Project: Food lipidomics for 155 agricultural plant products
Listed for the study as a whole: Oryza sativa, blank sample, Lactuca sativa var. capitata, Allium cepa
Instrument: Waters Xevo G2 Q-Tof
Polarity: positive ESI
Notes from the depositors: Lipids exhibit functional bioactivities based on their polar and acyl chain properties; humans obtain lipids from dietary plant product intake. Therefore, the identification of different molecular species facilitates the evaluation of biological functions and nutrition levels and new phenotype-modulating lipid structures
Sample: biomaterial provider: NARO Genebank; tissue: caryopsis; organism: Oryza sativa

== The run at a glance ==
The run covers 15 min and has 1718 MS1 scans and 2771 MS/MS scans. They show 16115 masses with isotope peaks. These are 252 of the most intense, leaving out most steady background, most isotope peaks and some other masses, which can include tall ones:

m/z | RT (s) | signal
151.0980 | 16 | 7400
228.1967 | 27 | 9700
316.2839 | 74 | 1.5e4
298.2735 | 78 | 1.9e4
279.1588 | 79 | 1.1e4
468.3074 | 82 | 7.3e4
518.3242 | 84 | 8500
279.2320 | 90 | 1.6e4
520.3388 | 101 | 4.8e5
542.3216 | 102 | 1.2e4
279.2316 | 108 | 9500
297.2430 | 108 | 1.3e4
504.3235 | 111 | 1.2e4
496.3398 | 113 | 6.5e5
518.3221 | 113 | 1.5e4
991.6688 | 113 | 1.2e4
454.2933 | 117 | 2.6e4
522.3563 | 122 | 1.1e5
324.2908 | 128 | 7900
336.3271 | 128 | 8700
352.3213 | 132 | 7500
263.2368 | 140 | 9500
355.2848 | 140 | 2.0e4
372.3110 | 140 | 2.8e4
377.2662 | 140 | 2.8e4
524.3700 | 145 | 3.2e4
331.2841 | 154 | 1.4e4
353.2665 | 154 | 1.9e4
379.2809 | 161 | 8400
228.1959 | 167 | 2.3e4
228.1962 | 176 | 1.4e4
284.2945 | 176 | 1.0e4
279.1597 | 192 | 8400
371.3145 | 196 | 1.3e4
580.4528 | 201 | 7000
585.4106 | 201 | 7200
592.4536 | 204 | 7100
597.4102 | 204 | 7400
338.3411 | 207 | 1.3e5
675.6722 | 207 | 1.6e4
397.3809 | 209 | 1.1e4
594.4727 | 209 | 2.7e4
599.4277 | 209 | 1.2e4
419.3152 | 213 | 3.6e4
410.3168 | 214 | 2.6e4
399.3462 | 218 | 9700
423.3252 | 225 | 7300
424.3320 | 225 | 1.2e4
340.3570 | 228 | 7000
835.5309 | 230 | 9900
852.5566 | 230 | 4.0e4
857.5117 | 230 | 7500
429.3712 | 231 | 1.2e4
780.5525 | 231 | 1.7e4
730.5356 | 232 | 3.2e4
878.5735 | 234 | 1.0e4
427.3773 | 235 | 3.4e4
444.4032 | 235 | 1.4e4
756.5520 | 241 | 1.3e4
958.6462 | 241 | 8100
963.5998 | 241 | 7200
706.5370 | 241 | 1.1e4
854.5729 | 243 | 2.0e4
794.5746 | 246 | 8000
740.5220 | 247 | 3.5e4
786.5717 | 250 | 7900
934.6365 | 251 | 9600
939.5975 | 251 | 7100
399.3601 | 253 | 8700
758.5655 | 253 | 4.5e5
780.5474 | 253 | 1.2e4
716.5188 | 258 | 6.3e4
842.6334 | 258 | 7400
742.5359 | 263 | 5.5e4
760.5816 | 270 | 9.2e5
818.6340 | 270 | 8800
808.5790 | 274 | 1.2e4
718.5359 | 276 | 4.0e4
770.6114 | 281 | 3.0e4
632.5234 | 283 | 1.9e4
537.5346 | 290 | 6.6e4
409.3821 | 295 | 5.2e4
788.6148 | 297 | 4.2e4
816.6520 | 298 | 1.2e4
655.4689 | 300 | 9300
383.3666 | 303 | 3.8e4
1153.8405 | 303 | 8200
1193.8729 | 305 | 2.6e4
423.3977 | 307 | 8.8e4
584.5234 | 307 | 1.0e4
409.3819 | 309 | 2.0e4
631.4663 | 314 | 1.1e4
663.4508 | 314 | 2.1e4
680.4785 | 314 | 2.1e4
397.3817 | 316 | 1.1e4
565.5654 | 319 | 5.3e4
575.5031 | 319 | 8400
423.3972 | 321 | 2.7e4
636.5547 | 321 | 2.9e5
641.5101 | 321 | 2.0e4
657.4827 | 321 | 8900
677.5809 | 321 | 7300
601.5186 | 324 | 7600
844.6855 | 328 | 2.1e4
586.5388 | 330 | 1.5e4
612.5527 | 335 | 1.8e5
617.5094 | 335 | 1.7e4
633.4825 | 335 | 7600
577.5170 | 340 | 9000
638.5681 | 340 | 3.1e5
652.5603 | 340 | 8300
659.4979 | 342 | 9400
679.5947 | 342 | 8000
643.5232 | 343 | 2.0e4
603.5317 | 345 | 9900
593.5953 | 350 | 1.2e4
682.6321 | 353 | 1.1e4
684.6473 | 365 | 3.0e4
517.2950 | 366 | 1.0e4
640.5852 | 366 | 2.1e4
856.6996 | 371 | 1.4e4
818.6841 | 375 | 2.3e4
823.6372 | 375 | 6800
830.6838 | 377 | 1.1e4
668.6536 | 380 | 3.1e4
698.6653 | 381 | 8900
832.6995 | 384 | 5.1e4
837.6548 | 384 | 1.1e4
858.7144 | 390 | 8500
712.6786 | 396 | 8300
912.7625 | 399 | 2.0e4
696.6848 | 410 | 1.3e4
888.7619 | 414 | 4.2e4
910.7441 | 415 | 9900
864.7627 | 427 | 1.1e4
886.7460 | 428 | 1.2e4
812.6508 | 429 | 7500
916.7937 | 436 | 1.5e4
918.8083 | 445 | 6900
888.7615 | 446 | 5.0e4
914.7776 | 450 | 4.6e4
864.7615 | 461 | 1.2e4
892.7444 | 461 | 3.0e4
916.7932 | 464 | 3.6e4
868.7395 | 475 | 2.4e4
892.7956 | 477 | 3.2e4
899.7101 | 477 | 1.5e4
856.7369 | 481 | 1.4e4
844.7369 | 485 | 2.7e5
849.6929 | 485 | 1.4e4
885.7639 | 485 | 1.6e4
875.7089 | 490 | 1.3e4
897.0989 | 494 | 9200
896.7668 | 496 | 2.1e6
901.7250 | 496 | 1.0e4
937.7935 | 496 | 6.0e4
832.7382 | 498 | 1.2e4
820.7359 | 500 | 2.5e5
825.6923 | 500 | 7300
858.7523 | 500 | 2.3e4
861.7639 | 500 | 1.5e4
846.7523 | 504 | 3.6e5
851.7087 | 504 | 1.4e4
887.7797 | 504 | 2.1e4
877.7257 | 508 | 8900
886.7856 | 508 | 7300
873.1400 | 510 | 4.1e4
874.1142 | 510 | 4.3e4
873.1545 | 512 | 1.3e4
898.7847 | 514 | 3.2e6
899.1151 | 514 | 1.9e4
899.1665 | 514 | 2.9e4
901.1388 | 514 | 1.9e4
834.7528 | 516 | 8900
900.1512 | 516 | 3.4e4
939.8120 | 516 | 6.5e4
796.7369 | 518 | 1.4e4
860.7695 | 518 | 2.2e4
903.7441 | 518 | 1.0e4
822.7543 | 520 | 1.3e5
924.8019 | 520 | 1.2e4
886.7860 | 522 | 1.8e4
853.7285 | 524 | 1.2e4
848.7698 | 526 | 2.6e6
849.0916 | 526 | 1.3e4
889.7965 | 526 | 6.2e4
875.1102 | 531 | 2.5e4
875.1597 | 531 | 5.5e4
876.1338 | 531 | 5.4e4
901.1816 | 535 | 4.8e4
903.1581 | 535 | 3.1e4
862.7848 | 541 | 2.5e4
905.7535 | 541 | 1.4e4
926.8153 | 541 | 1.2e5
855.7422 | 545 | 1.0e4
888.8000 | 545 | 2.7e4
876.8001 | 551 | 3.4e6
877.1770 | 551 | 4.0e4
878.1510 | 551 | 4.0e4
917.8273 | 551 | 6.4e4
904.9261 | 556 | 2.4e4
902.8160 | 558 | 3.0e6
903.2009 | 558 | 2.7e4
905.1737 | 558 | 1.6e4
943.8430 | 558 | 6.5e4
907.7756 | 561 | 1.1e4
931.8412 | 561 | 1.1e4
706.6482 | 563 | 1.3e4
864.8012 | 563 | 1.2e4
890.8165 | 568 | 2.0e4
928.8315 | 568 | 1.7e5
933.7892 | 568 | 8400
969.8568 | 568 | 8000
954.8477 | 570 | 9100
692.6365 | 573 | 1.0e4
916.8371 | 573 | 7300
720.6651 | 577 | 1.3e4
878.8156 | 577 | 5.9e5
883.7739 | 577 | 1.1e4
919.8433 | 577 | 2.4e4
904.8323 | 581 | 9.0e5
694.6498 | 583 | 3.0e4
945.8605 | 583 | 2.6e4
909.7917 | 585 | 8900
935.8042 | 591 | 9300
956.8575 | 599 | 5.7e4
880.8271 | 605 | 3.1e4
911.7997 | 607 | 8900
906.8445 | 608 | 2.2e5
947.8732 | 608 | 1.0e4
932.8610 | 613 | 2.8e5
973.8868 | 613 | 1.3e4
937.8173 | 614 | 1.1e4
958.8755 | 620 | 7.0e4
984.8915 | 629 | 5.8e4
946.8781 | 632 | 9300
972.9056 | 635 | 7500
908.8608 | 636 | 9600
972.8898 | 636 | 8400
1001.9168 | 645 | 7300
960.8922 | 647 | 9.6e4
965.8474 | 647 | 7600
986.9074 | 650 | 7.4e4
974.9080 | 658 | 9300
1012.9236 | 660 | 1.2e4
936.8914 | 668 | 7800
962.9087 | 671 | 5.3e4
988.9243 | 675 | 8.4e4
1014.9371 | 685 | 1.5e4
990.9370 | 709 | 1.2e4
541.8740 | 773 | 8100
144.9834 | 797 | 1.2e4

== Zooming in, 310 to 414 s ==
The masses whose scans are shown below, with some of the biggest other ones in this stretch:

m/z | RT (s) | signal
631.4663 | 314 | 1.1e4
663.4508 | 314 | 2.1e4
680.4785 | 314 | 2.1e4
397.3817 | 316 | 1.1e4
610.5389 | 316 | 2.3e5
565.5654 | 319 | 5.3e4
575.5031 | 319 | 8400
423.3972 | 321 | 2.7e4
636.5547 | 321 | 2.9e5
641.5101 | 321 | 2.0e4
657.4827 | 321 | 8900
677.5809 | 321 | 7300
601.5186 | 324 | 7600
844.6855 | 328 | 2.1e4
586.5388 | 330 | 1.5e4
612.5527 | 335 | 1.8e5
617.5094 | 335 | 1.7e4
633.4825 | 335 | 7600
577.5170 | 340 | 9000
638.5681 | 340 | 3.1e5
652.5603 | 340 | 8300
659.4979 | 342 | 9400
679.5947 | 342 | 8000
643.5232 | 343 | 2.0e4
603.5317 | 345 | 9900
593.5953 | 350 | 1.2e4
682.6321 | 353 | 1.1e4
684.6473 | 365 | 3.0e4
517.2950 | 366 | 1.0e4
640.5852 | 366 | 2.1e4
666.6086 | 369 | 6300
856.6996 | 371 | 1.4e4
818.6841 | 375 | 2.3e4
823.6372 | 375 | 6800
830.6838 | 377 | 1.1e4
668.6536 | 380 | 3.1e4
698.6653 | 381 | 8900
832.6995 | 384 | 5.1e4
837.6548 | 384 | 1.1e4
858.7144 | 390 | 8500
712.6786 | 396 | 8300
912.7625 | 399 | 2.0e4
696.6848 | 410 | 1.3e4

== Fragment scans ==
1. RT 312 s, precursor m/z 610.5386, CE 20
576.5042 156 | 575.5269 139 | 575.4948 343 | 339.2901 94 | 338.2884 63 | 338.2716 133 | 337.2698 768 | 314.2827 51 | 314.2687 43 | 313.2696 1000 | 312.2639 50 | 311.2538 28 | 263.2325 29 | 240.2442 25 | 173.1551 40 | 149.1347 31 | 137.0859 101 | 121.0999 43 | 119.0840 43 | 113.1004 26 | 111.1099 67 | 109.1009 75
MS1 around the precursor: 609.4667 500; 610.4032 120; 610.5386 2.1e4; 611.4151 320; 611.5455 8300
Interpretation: Ion formula C37H72NO5+; adduct and structure open. A better scan would help confirm this. Some main peaks are unassigned, so the spectrum may be mixed.

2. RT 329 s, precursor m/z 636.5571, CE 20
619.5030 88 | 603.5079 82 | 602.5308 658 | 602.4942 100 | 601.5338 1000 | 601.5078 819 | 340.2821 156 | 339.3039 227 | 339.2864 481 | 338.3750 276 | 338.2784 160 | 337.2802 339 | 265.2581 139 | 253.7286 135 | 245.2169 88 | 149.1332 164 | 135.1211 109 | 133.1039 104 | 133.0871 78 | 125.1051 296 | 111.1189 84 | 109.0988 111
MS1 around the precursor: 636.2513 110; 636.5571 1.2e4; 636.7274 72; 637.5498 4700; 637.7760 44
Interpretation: Tentative composition C39H74NO5+.

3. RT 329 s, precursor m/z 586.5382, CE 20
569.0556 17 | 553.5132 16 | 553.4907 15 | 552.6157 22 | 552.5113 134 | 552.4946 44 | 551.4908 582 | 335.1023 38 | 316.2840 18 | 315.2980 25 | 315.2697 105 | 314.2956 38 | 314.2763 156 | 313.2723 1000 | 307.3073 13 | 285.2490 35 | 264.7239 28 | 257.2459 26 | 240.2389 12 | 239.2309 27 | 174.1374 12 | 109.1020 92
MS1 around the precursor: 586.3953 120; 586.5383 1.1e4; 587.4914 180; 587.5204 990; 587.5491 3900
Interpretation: Ion formula C35H72NO5+; adduct and structure open. A better scan would help confirm this.
Peak assignments: 109.1020 = C8H13+ | 313.2723 = C19H37O3+ | 315.2697 = C22H35O+

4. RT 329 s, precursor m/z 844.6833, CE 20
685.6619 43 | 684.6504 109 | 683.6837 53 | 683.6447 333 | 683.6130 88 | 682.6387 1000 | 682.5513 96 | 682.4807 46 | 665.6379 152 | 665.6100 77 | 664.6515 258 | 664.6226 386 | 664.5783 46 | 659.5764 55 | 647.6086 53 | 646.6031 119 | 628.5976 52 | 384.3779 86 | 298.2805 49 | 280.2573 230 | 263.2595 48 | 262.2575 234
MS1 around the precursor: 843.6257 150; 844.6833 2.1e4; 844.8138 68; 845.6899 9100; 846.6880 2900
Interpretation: Likely formula C48H93NO10 ([M+H]+, ion C48H94NO10+).
Peak assignments: 664.6226 = C42H82NO4+ | 664.6515 = C47H84O+• | 665.6100 = C42H81O5+ | 682.5513 = C36H76NO10+ | 682.6387 = C42H84NO5+

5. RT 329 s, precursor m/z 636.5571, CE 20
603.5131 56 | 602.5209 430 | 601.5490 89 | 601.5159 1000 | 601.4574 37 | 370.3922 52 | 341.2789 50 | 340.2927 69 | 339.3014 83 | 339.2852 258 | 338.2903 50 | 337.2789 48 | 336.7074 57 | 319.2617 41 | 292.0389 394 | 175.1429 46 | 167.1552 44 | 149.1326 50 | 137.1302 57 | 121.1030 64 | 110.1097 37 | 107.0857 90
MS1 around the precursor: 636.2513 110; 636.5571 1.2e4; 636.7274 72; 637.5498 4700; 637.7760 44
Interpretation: Likely formula C39H70O5 ([M+NH4]+, ion C39H74NO5+).

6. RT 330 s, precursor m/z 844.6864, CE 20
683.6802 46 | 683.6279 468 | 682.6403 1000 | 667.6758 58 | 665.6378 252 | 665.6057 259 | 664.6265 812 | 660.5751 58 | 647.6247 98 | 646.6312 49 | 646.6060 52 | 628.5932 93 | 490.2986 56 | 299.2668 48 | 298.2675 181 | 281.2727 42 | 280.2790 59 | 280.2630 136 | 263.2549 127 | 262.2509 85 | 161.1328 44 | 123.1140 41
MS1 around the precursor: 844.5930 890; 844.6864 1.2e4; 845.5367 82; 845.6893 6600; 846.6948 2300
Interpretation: Ion formula C48H94NO10+; adduct and structure open.

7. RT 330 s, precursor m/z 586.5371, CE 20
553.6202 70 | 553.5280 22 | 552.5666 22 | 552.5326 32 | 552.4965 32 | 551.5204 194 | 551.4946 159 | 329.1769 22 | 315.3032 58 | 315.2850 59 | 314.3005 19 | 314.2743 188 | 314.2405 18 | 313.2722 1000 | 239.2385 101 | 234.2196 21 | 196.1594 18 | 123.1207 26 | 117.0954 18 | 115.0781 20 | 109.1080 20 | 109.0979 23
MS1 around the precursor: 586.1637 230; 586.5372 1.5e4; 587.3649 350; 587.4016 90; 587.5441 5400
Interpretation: Tentative composition C35H72NO5+.
Peak assignments: 239.2385 = C16H31O+ | 313.2722 = C19H37O3+ | 315.3032 = C23H39+

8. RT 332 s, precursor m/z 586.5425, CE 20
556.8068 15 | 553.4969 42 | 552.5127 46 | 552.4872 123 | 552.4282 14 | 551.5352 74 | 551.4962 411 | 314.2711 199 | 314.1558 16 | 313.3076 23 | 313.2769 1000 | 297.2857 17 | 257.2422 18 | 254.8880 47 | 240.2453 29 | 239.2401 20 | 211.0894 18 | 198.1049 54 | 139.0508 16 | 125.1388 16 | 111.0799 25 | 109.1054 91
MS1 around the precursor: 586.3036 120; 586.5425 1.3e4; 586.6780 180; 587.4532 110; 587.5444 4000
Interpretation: Ion formula C35H72NO5+; adduct and structure open. A better scan would help confirm this.
Peak assignments: 313.2769 = C22H35N+• | 314.2711 = C18H36NO3+

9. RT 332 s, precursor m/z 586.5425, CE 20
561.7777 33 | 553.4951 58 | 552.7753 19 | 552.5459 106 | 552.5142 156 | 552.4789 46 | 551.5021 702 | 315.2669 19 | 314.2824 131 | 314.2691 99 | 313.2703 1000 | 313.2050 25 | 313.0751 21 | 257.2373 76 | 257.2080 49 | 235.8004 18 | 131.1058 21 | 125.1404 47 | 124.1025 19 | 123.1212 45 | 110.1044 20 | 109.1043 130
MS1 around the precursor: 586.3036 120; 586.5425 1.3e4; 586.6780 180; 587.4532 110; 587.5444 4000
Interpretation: Ion formula C35H72NO5+; adduct and structure open. A better scan would help confirm this. Some main peaks are unassigned, so the spectrum may be mixed.

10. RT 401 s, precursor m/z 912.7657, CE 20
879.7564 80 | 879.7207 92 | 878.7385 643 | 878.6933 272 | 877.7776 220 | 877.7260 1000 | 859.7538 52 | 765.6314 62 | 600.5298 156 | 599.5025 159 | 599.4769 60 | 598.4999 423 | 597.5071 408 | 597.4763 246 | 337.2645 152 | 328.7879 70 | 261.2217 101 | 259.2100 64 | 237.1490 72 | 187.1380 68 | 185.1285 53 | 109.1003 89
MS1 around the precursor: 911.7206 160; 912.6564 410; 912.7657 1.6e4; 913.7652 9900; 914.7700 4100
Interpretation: Tentative composition C57H102NO7+.
Peak assignments: 109.1003 = C8H13+ | 237.1490 = C14H21O3+ | 261.2217 = C18H29O+ | 597.5071 = C36H69O6+ | 598.4999 = C35H68NO6+ | 877.7260 = C57H97O6+ | 878.7385 = C57H98O6+•

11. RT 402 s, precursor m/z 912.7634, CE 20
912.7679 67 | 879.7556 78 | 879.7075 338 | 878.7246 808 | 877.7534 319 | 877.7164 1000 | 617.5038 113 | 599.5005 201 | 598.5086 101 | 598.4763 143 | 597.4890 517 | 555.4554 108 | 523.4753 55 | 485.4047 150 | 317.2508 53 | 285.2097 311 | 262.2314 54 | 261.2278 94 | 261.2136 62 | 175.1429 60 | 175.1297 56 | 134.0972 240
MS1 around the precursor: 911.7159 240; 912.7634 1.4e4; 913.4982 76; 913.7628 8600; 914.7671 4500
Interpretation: Tentative composition C57H102NO7+.
Peak assignments: 285.2097 = C19H27NO+• | 597.4890 = C39H65O4+ | 598.5086 = C35H68NO6+ | 599.5005 = C39H67O4+ | 617.5038 = C38H67NO5+• | 877.7534 = C57H99NO5+• | 878.7246 = C56H96NO6+ | 912.7679 = C57H102NO7+ (precursor)

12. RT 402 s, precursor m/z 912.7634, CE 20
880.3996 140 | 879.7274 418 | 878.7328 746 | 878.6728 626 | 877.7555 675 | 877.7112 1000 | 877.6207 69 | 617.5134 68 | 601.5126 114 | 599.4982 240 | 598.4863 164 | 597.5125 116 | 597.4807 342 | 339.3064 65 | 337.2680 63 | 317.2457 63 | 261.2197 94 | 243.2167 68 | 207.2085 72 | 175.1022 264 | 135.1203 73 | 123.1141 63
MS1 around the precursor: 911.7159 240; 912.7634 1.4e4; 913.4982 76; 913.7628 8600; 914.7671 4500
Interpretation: Ion formula C57H102NO7+; adduct and structure open. A better scan would help confirm this.

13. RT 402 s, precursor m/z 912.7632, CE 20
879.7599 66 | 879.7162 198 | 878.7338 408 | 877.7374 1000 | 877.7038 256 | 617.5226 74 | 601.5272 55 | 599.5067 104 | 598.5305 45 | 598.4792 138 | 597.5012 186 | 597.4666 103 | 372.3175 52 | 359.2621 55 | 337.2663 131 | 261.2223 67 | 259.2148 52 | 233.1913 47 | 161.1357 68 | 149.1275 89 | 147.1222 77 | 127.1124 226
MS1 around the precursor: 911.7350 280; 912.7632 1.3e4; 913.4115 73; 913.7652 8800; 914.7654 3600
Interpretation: Tentative composition C57H102NO7+. A better scan would help confirm this.

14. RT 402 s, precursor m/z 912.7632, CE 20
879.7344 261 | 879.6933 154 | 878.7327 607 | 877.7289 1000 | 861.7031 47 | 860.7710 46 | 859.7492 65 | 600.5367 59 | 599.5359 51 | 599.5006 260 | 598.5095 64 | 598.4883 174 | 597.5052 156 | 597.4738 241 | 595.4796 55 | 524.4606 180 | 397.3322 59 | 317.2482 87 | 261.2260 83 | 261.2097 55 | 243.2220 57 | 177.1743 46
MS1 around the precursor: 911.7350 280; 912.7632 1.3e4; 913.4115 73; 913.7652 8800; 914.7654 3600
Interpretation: Tentative composition C57H102NO7+. Class: Glycerolipids.
Peak assignments: 317.2482 = C21H33O2+ | 397.3322 = C24H45O4+ | 524.4606 = C36H60O2+• | 597.4738 = C35H65O7+ | 597.5052 = C36H69O6+ | 599.5006 = C39H67O4+ | 599.5359 = C40H71O3+ | 600.5367 = C39H70NO3+ | 877.7289 = C57H97O6+ | 878.7327 = C57H98O6+•

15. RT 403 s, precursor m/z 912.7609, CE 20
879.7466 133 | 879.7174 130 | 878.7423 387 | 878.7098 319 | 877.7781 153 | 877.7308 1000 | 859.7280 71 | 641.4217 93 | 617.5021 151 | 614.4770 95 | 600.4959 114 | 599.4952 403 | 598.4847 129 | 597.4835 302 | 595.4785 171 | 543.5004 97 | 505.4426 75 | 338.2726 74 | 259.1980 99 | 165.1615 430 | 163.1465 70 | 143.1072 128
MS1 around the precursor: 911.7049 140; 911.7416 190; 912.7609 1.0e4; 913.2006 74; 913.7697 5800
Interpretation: Tentative composition C57H102NO7+.
Peak assignments: 143.1072 = C8H15O2+ | 543.5004 = C33H67O5+ | 595.4785 = C35H65NO6+• | 597.4835 = C39H65O4+ | 599.4952 = C38H65NO4+• | 614.4770 = C38H64NO5+ | 617.5021 = C38H67NO5+• | 877.7308 = C57H97O6+ | 878.7423 = C57H98O6+•

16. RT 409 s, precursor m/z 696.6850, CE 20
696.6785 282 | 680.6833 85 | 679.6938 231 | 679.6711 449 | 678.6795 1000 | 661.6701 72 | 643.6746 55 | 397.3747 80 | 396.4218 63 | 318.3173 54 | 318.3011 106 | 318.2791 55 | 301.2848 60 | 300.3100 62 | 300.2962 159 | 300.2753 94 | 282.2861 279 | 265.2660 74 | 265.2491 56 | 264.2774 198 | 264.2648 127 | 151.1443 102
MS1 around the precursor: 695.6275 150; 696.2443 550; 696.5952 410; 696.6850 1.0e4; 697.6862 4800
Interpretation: A weak lead: Cer 44:0;O3, C44H89NO4, [M+H]+. Some main peaks are unassigned, so the spectrum may be mixed.

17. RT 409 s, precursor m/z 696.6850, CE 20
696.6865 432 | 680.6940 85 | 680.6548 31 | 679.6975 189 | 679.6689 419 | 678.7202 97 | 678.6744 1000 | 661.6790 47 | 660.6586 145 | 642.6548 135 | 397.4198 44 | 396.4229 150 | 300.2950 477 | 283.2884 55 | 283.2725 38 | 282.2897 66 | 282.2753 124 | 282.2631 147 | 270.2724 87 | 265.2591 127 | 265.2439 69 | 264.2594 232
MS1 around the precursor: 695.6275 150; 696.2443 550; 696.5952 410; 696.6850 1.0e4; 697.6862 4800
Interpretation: Likely formula C44H89NO4 ([M+H]+, ion C44H90NO4+).

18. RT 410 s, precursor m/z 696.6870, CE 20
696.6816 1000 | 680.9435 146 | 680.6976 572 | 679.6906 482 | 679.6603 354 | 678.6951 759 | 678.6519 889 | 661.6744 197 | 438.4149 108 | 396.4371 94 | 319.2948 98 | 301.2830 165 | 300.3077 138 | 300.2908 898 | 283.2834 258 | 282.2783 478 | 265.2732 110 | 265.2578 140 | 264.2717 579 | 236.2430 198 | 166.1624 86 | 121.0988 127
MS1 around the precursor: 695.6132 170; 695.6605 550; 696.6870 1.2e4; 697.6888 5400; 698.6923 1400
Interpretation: Tentative composition C44H90NO4+.

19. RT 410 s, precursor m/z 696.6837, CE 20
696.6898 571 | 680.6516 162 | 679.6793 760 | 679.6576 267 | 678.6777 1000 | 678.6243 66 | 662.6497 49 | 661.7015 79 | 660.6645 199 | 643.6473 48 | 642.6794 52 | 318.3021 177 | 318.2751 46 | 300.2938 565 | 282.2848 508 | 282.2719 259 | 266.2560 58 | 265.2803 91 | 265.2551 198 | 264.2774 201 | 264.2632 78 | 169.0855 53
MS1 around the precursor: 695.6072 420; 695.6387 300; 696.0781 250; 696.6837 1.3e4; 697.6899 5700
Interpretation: Likely formula C44H89NO4 ([M+H]+, ion C44H90NO4+). A better scan would help confirm this.
Peak assignments: 169.0855 = C9H13O3+ | 318.3021 = C18H40NO3+ | 660.6645 = C44H86NO2+ | 662.6497 = C43H84NO3+ | 678.6777 = C44H88NO3+ | 679.6576 = C44H87O4+ | 680.6516 = C43H86NO4+ | 696.6898 = C44H90NO4+ (precursor)

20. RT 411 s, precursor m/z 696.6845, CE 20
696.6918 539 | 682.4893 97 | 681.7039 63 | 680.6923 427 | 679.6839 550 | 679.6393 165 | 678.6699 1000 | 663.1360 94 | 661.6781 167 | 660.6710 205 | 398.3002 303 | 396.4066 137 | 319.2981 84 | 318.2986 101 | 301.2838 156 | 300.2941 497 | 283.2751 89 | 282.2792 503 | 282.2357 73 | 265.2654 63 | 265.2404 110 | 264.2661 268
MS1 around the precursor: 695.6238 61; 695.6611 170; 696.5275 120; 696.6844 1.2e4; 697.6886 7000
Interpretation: Tentative composition C44H90NO4+.

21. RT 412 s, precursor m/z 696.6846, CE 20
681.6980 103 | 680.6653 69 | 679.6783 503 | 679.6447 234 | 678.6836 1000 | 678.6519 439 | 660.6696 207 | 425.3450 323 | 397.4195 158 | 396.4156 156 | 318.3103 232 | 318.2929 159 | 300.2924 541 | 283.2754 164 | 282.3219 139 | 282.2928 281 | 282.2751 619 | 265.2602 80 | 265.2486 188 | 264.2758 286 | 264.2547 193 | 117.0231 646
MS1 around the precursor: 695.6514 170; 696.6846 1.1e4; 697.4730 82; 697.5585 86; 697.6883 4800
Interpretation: Tentative composition C44H90NO4+.

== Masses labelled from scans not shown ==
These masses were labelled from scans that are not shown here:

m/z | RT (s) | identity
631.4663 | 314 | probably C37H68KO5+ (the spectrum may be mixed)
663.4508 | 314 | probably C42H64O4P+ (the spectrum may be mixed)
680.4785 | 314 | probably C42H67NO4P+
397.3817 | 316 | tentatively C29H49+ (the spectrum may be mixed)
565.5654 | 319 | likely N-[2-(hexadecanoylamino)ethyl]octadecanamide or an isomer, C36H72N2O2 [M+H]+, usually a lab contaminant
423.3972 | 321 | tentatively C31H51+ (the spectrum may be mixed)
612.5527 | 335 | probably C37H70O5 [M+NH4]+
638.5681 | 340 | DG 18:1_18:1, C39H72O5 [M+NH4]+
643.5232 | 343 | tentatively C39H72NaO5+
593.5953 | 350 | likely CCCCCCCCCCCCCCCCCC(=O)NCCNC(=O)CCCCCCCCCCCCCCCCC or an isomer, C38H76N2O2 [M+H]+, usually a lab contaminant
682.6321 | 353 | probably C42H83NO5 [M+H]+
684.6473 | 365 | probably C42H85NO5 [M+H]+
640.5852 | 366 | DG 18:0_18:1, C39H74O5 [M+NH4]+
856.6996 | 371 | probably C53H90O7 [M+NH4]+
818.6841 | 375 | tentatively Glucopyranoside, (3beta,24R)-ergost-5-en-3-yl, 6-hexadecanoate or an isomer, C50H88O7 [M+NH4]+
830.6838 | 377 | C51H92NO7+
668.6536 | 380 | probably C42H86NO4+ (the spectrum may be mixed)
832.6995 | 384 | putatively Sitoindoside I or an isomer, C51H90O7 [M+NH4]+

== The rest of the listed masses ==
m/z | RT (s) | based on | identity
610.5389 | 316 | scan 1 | probably C37H72NO5+ (the spectrum may be mixed)
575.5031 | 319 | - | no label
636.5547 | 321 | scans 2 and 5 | probably C39H70O5 [M+NH4]+
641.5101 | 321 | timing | probably [M+Na]+ of the molecule that gives 636.5547 (C39H70O5)
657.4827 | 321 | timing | probably [M+K]+ of the molecule that gives 636.5547 (C39H70O5)
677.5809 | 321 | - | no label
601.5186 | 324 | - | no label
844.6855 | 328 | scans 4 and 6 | probably C48H93NO10 [M+H]+
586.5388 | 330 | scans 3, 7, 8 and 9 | probably C35H72NO5+
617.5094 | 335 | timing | probably [M+Na]+ of the molecule that gives 612.5527 (C37H70O5)
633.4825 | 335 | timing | probably [M+K]+ of the molecule that gives 612.5527 (C37H70O5)
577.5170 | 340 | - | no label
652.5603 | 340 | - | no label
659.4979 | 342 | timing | probably [M+K]+ of the molecule that gives 638.5681 (DG 18:1_18:1)
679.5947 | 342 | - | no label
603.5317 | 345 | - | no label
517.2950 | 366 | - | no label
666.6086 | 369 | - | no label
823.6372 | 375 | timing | probably [M+Na]+ of the molecule that gives 818.6841 (C50H88O7)
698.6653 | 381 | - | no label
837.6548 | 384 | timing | probably [M+Na]+ of the molecule that gives 832.6995 (putatively Sitoindoside I or an isomer)
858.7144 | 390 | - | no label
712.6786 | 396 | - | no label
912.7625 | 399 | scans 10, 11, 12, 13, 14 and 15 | tentatively C57H102NO7+
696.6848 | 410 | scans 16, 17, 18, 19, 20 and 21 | tentatively Cer 44:0;O3, C44H89NO4 [M+H]+ (the spectrum may be mixed)

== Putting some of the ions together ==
- At 321 s, 3 masses probably come from one molecule, C39H70O5: 636.5547 [M+NH4]+, 641.5101 [M+Na]+ and 657.4827 [M+K]+.
- At 335 s, 3 masses probably come from one molecule, C37H70O5: 612.5527 [M+NH4]+, 617.5094 [M+Na]+ and 633.4825 [M+K]+.
- At 340 s, 2 masses probably come from one molecule, DG 18:1_18:1 (C39H72O5): 638.5681 [M+NH4]+ and 659.4979 [M+K]+.
- At 375 s, 2 masses probably come from one molecule, tentatively Glucopyranoside, (3beta,24R)-ergost-5-en-3-yl, 6-hexadecanoate or an isomer (C50H88O7): 818.6841 [M+NH4]+ and 823.6372 [M+Na]+.
- At 384 s, 2 masses probably come from one molecule, putatively Sitoindoside I or an isomer (C51H90O7): 832.6995 [M+NH4]+ and 837.6548 [M+Na]+.